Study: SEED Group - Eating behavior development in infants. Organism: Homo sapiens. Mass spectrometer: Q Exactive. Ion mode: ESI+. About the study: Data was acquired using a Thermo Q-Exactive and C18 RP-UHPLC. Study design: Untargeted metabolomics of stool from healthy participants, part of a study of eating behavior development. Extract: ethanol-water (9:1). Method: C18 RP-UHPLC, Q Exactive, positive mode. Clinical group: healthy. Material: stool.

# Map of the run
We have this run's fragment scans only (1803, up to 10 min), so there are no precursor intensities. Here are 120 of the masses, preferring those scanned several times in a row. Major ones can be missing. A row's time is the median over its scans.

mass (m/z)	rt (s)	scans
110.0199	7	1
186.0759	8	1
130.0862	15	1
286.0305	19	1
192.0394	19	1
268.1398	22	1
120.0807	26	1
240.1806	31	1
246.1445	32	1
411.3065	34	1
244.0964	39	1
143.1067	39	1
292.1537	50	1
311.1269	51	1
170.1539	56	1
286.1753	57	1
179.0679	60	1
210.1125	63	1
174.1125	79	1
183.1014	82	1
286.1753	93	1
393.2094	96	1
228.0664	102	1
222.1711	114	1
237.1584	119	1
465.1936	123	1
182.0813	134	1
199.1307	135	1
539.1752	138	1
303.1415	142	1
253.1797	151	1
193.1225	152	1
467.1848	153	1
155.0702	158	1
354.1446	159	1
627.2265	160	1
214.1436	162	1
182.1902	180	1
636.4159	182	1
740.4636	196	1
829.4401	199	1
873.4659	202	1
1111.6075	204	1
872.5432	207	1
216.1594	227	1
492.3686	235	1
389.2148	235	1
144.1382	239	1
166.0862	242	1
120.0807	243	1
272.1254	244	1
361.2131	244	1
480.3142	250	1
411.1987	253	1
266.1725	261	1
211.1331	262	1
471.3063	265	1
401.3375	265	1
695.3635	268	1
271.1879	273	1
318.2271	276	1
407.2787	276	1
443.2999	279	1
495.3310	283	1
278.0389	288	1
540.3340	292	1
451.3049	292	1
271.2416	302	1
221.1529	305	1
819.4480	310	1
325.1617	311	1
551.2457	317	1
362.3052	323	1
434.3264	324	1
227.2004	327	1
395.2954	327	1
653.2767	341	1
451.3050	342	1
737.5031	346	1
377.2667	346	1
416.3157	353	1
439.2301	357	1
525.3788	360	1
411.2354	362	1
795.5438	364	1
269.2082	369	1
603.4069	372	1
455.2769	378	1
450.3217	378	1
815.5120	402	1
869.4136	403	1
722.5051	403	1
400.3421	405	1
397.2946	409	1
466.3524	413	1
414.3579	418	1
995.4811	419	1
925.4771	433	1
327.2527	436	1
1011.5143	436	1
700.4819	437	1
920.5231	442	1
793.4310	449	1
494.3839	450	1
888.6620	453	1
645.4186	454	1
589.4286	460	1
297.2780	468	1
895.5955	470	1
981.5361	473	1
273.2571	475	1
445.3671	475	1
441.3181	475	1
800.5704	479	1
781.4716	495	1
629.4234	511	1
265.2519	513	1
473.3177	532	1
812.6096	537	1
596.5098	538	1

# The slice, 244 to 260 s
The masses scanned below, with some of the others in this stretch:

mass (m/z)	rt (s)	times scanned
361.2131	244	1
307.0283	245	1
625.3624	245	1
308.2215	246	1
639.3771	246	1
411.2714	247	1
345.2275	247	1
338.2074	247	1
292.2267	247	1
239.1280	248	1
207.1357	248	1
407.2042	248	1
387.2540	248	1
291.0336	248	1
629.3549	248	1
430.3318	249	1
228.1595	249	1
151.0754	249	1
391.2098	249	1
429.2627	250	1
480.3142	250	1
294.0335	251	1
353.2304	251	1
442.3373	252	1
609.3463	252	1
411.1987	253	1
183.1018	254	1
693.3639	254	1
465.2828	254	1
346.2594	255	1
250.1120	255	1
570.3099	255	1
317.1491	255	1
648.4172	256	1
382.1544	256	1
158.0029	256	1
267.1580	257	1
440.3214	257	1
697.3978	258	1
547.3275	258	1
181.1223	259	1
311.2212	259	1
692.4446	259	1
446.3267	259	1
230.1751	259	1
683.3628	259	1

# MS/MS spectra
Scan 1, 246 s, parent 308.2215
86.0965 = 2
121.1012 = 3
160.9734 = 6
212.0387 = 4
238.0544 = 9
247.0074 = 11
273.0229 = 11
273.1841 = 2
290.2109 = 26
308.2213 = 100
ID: Ion C18H30NO3+, likely [M+H]+ of C18H29NO3; structure open.

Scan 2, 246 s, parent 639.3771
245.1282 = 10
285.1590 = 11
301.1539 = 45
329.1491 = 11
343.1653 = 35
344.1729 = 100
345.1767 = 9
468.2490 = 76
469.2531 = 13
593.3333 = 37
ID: Best ion formula, uncertain: C35H51N4O7+.
Fragment ions: 245.1282 C14H17N2O2+; 285.1590 C17H21N2O2+; 301.1539 C17H21N2O3+; 329.1491 C18H21N2O4+; 343.1653 C19H23N2O4+; 344.1729 C19H24N2O4+•; 468.2490 C26H34N3O5+; 593.3333 C33H45N4O6+ loss of C2H6O

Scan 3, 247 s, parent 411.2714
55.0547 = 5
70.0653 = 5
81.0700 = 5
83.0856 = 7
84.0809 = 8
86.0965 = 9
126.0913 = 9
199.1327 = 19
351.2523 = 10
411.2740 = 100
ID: Neutral losses: C2H4O2 to 351.2523. Low-mass fragments fit 86.0965 C5H12N+, 84.0809 C5H10N+, 83.0856 C6H11+, 81.0700 C6H9+, 70.0653 C4H8N+, 55.0547 C4H7+.

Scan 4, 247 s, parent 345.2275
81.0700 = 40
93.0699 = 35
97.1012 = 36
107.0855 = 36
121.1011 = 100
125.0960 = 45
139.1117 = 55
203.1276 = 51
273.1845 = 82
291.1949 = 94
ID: Neutral losses: 3 H2O to 291.1949. Low-mass fragments fit 107.0855 C8H11+, 97.1012 C7H13+, 93.0699 C7H9+, 81.0700 C6H9+.

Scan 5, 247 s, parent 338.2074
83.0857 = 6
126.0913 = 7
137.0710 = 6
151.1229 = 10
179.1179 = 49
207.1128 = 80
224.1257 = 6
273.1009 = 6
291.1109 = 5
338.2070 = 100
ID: Formula candidates: C17H28N3O4+, score 0.85. If right, neutral C17H27N3O4, [M+H]+. Assuming C17H28N3O4+: assigned product ions: 207.1128 C11H15N2O2+, 179.1179 C10H15N2O+, 151.1229 C9H15N2+, 137.0710 C7H9N2O+, 126.0913 C7H12NO+, 83.0857 C6H11+.

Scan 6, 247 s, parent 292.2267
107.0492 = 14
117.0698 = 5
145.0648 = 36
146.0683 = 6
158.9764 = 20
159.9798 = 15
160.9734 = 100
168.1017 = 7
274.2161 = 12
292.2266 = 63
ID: Composition C18H30NO2+; not identified further. Much of the strong signal is not assigned to this ion.

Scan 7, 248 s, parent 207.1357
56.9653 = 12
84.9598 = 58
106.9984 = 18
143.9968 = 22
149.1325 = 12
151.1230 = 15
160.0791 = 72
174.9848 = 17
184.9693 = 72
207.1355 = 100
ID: Low-mass fragments fit 151.1230 C9H15N2+.

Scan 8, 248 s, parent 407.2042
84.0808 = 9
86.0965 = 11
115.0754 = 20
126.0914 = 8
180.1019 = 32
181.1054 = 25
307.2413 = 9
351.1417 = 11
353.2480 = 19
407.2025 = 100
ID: Neutral losses: C4H8 to 351.1417. Low-mass fragments fit 86.0965 C5H12N+, 84.0808 C5H10N+.

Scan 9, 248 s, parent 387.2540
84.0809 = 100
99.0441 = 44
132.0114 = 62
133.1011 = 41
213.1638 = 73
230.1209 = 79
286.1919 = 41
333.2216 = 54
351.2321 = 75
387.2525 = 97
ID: Neutral losses: 2 H2O to 351.2321, 3 H2O to 333.2216. Low-mass fragments fit 133.1011 C10H13+, 84.0809 C5H10N+.

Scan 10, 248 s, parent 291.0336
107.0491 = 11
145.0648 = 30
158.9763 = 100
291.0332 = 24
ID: Best ion formula, uncertain: C16H13Cl2O+.
Fragment ions: 107.0491 C7H7O+; 145.0648 C10H9O+; 158.9763 C7H5Cl2+; 291.0332 C16H13Cl2O+ precursor

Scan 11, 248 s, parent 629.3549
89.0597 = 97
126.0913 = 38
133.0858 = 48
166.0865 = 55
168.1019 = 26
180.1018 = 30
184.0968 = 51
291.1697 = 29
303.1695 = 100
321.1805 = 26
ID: Best ion formula, uncertain: C33H49N4O8+.
Fragment ions: 126.0913 C7H12NO+; 166.0865 C9H12NO2+; 168.1019 C9H14NO2+; 180.1018 C10H14NO2+; 184.0968 C9H14NO3+; 291.1697 C16H23N2O3+; 303.1695 C17H23N2O3+; 321.1805 C17H25N2O4+

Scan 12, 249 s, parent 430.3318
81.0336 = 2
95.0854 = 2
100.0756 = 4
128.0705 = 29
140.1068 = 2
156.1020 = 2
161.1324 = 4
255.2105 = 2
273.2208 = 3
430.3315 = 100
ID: Ion C27H44NO3+, likely [M+H]+ of C27H43NO3; structure open.
Fragment ions: 81.0336 C5H5O+; 95.0854 C7H11+; 100.0756 C5H10NO+; 128.0705 C6H10NO2+; 140.1068 C8H14NO+; 156.1020 C8H14NO2+; 161.1324 C12H17+; 255.2105 C19H27+; 273.2208 C19H29O+; 430.3315 C27H44NO3+ precursor

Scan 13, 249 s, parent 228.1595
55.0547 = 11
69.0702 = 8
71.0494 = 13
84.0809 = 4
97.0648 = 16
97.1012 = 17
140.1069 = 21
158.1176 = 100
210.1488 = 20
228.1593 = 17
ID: Ion C12H22NO3+, likely [M+H]+ of C12H21NO3; structure open.
Fragment ions: 55.0547 C4H7+; 69.0702 C5H9+; 71.0494 C4H7O+; 84.0809 C5H10N+; 97.0648 C6H9O+; 97.1012 C7H13+; 140.1069 C8H14NO+ loss of C4H8O2; 158.1176 C8H16NO2+ loss of C4H6O; 210.1488 C12H20NO2+ loss of H2O; 228.1593 C12H22NO3+ precursor
Ranked candidates for C12H21NO3 [M+H]+: 3-butanoyl-5,5-dimethyl-4-propan-2-yl-1,3-oxazolidin-2-one, CCCC(=O)N1C(=O)OC(C)(C)C1C(C)C, p=0.06; [(2S,3S)-2-(2-methylpropyl)-5-oxopyrrolidin-3-yl] butanoate, CCCC(=O)OC1CC(=O)NC1CC(C)C, p=0.04; other, p=0.90

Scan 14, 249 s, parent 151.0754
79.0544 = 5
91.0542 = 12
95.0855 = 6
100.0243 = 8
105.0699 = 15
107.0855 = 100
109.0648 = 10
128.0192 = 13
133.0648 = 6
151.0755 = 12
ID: Ion C9H11O2+, likely [M+H]+ of C9H10O2; structure open.
Fragment ions: 79.0544 C6H7+ loss of C3H4O2; 91.0542 C7H7+ loss of C2H4O2; 95.0855 C7H11+ loss of C2O2; 105.0699 C8H9+ loss of CH2O2; 107.0855 C8H11+ loss of CO2; 109.0648 C7H9O+ loss of C2H2O; 133.0648 C9H9O+ loss of H2O; 151.0755 C9H11O2+ precursor
Ranked candidates for C9H10O2 [M+H]+: 3,4-Dimethylbenzoic acid, Cc1ccc(C(=O)O)cc1C, p=0.22; Hydrocinnamic acid, O=C(O)CCc1ccccc1, p=0.09; 3,5-dimethylbenzoic acid, Cc1cc(C)cc(C(=O)O)c1, p=0.08; 2,3-dimethylbenzoic acid, Cc1cccc(C(=O)O)c1C, p=0.07; 2,4-dimethylbenzoic acid, Cc1ccc(C(=O)O)c(C)c1, p=0.05; other, p=0.49

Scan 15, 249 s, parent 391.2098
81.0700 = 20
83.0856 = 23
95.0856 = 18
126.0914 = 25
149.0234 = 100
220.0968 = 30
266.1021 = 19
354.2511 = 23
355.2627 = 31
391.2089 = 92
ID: Low-mass fragments fit 95.0856 C7H11+, 83.0856 C6H11+, 81.0700 C6H9+.

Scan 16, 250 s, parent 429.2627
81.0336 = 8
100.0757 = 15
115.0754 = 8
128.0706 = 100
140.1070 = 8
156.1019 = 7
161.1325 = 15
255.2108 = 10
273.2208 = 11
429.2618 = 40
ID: Low-mass fragments fit 161.1325 C12H17+.

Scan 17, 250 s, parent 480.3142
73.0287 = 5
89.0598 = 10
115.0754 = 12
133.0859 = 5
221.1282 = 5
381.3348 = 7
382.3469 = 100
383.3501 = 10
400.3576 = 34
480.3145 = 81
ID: Best ion formula, uncertain: C27H46NO4S+.
Fragment ions: 73.0287 C3H5O2+; 115.0754 C6H11O2+; 381.3348 C24H45O3+ loss of C3HNOS; 382.3469 C27H44N+ loss of H2O4S; 400.3576 C27H46NO+ loss of SO3; 480.3145 C27H46NO4S+ precursor

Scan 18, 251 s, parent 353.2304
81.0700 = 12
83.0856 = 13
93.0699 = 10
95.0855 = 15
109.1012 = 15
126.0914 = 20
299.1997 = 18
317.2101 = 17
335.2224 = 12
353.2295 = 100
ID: Neutral losses: 2 H2O to 317.2101, 3 H2O to 299.1997. Low-mass fragments fit 109.1012 C8H13+, 95.0855 C7H11+, 93.0699 C7H9+, 83.0856 C6H11+, 81.0700 C6H9+.

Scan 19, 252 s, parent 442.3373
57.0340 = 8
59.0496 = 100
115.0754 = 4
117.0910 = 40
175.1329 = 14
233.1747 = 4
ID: Likely PPG (7), CC(O)COC(C)COC(C)COC(C)COC(C)COC(C)COC(C)CO (C21H44O8, [M+NH4]+).
Fragment ions: 57.0340 C3H5O+; 59.0496 C3H7O+; 115.0754 C6H11O2+; 117.0910 C6H13O2+; 175.1329 C9H19O3+; 233.1747 C12H25O4+
Ranked candidates for C21H44O8 [M+NH4]+: PPG (7), CC(O)COC(C)COC(C)COC(C)COC(C)COC(C)COC(C)CO, p=0.86; CC(O)COCC(C)OCC(C)OCC(C)OCC(C)OCC(C)OCC(C)O, p=0.03; other, p=0.11

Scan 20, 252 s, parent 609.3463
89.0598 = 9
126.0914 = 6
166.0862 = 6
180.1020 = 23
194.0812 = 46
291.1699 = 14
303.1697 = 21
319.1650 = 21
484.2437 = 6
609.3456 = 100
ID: Composition C27H54NaO13+; not identified further. Another ion of the same compound would help confirm this.

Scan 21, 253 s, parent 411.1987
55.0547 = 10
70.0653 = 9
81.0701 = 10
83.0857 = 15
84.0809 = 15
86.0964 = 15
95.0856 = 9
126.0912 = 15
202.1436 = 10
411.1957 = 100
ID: Low-mass fragments fit 95.0856 C7H11+, 86.0964 C5H12N+, 84.0809 C5H10N+, 83.0857 C6H11+, 81.0701 C6H9+, 70.0653 C4H8N+, 55.0547 C4H7+.

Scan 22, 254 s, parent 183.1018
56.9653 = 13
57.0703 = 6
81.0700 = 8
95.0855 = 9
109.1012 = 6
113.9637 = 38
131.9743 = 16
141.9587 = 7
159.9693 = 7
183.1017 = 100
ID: Ion C10H15O3+, likely [M+H]+ of C10H14O3; structure open.

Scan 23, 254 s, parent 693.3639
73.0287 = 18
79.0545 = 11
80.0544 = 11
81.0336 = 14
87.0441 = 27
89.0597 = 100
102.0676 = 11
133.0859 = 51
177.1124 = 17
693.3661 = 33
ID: Low-mass fragments fit 89.0597 C4H9O2+, 87.0441 C4H7O2+, 79.0545 C6H7+, 73.0287 C3H5O2+.

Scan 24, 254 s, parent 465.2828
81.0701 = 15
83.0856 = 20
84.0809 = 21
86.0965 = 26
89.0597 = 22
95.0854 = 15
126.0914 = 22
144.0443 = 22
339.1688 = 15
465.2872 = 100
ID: Low-mass fragments fit 95.0854 C7H11+, 89.0597 C4H9O2+, 86.0965 C5H12N+, 84.0809 C5H10N+, 83.0856 C6H11+, 81.0701 C6H9+.

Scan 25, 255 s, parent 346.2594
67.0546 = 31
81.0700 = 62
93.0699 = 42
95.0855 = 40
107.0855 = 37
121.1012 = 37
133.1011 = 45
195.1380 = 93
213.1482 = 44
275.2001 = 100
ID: Composition C18H36NO5+; not identified further. Class: Fatty Acyls.
Fragment ions: 67.0546 C5H7+; 81.0700 C6H9+; 93.0699 C7H9+; 95.0855 C7H11+; 107.0855 C8H11+; 133.1011 C10H13+; 213.1482 C12H21O3+; 275.2001 C18H27O2+

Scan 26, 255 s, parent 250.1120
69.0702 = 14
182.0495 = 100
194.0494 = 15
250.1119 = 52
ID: Composition C11H16N5S+; not identified further.
Fragment ions: 69.0702 C5H9+; 182.0495 C6H8N5S+ loss of C5H8; 194.0494 C7H8N5S+ loss of C4H8; 250.1119 C11H16N5S+ precursor

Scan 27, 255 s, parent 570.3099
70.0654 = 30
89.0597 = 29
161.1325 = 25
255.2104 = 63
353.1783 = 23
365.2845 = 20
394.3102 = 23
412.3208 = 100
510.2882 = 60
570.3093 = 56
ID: Ion C29H48NO8S+, likely [M+H]+ of C29H47NO8S; structure open.
Fragment ions: 70.0654 C4H8N+; 161.1325 C12H17+; 255.2104 C19H27+; 353.1783 C19H29O4S+; 365.2845 C26H37O+; 394.3102 C27H40NO+; 412.3208 C27H42NO2+; 510.2882 C27H44NO6S+ loss of C2H4O2; 570.3093 C29H48NO8S+ precursor

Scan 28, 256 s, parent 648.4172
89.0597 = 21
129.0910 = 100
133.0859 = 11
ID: Ion C29H62NO14+, likely [M+NH4]+ of C29H58O14; structure open.
Fragment ions: 89.0597 C4H9O2+; 129.0910 C7H13O2+; 133.0859 C6H13O3+
Ranked candidates for C29H58O14 [M+NH4]+: CCC(C)C(=O)OCCOCCOCCOCCOCCOCCOCCOCCOCCOCCOCCOCCO, p=0.18; CC(C)CC(=O)OCCOCCOCCOCCOCCOCCOCCOCCOCCOCCOCCOCCO (in silico), p=0.06; CCCCC(=O)OCCOCCOCCOCCOCCOCCOCCOCCOCCOCCOCCOCCO (in silico), p=0.05; other, p=0.71

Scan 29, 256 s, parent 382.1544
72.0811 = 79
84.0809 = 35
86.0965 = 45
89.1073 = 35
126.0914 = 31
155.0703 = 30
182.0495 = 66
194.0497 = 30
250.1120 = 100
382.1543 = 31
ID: [M+H]+ of C16H23N5O4S; best candidate, uncertain: CSc1nc(NCC=C(C)C)c2ncn(C3OC(CO)C(O)C3O)c2n1.
Fragment ions: 72.0811 C4H10N+; 84.0809 C5H10N+; 86.0965 C5H12N+; 89.1073 C4H13N2+; 126.0914 C7H12NO+; 155.0703 C8H11O3+; 182.0495 C6H8N5S+; 194.0497 C7H8N5S+; 250.1120 C11H16N5S+; 382.1543 C16H24N5O4S+ precursor
Ranked candidates for C16H23N5O4S [M+H]+: CSc1nc(NCC=C(C)C)c2ncn(C3OC(CO)C(O)C3O)c2n1, p=0.69; other, p=0.31

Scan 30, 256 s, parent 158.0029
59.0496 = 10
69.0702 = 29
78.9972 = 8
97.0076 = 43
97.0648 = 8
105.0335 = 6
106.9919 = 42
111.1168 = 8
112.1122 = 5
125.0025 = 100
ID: No confident match or formula.

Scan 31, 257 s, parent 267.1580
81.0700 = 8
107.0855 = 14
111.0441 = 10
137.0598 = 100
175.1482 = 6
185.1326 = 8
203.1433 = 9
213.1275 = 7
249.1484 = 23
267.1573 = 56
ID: Composition C15H23O4+; not identified further.
Fragment ions: 81.0700 C6H9+; 107.0855 C8H11+; 111.0441 C6H7O2+; 137.0598 C8H9O2+; 175.1482 C13H19+ loss of C2H4O4; 185.1326 C14H17+; 203.1433 C14H19O+ loss of CH2O2 + H2O; 213.1275 C15H17O+ loss of 3 H2O; 249.1484 C15H21O3+ loss of H2O; 267.1573 C15H23O4+ precursor

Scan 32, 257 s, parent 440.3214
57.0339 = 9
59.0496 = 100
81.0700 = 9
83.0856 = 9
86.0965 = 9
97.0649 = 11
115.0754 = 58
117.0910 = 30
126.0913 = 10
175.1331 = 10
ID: Ion C21H46NO8+, likely [M+NH4]+ of C21H42O8; structure open.
Fragment ions: 57.0339 C3H5O+; 59.0496 C3H7O+; 81.0700 C6H9+; 83.0856 C6H11+; 97.0649 C6H9O+; 115.0754 C6H11O2+; 117.0910 C6H13O2+; 175.1331 C9H19O3+
Ranked candidates for C21H42O8 [M+NH4]+: CC(O)COC(C)COC(C)COC(C)COC(C)COC(C)COCC1CO1 (in silico), p=0.10; CC(=O)COC(C)COC(C)COC(C)COC(C)COC(C)COC(C)CO (in silico), p=0.03; other, p=0.87

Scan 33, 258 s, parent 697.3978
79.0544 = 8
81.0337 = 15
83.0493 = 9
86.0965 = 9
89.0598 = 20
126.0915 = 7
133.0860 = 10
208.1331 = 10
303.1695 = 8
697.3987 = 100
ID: Low-mass fragments fit 126.0915 C7H12NO+, 89.0598 C4H9O2+, 86.0965 C5H12N+, 83.0493 C5H7O+, 81.0337 C5H5O+, 79.0544 C6H7+.

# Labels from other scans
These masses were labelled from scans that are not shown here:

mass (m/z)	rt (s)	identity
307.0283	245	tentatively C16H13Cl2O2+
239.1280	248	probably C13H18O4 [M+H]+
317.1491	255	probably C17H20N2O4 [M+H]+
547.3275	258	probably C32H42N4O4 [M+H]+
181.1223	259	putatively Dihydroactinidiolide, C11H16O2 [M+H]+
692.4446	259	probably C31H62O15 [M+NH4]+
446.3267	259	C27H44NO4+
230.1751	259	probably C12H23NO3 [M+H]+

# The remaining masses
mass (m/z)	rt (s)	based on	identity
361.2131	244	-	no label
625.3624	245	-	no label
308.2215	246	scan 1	probably C18H29NO3 [M+H]+
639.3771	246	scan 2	tentatively C35H51N4O7+
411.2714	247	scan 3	no label
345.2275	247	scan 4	no label
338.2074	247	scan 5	no label
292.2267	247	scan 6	probably C18H30NO2+ (the spectrum may be mixed)
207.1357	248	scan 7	no label
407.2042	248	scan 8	no label
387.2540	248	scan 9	no label
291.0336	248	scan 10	tentatively C16H13Cl2O+
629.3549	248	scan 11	tentatively C33H49N4O8+
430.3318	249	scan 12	probably C27H43NO3 [M+H]+
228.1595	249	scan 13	probably C12H21NO3 [M+H]+
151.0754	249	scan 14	probably C9H10O2 [M+H]+
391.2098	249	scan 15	no label
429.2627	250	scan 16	no label
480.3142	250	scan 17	tentatively C27H46NO4S+
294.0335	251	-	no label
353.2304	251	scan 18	no label
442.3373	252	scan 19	likely PPG (7), C21H44O8 [M+NH4]+, usually a lab contaminant
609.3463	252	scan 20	probably C27H54NaO13+
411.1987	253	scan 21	no label
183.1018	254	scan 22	probably C10H14O3 [M+H]+
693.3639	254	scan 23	no label
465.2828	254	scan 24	no label
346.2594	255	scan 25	C18H36NO5+
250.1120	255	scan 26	C11H16N5S+
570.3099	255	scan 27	probably C29H47NO8S [M+H]+
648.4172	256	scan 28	probably C29H58O14 [M+NH4]+
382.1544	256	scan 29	tentatively CSc1nc(NCC=C(C)C)c2ncn(C3OC(CO)C(O)C3O)c2n1, C16H23N5O4S [M+H]+
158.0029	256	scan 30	no label
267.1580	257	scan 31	C15H23O4+
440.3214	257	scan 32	probably C21H42O8 [M+NH4]+
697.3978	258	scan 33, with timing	probably [M+Na]+ of the molecule that gives 692.4446 (C31H62O15)
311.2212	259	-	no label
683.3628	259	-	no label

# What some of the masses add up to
- At 259 s, 2 masses probably come from one molecule, C31H62O15: 692.4446 [M+NH4]+ and 697.3978 [M+Na]+.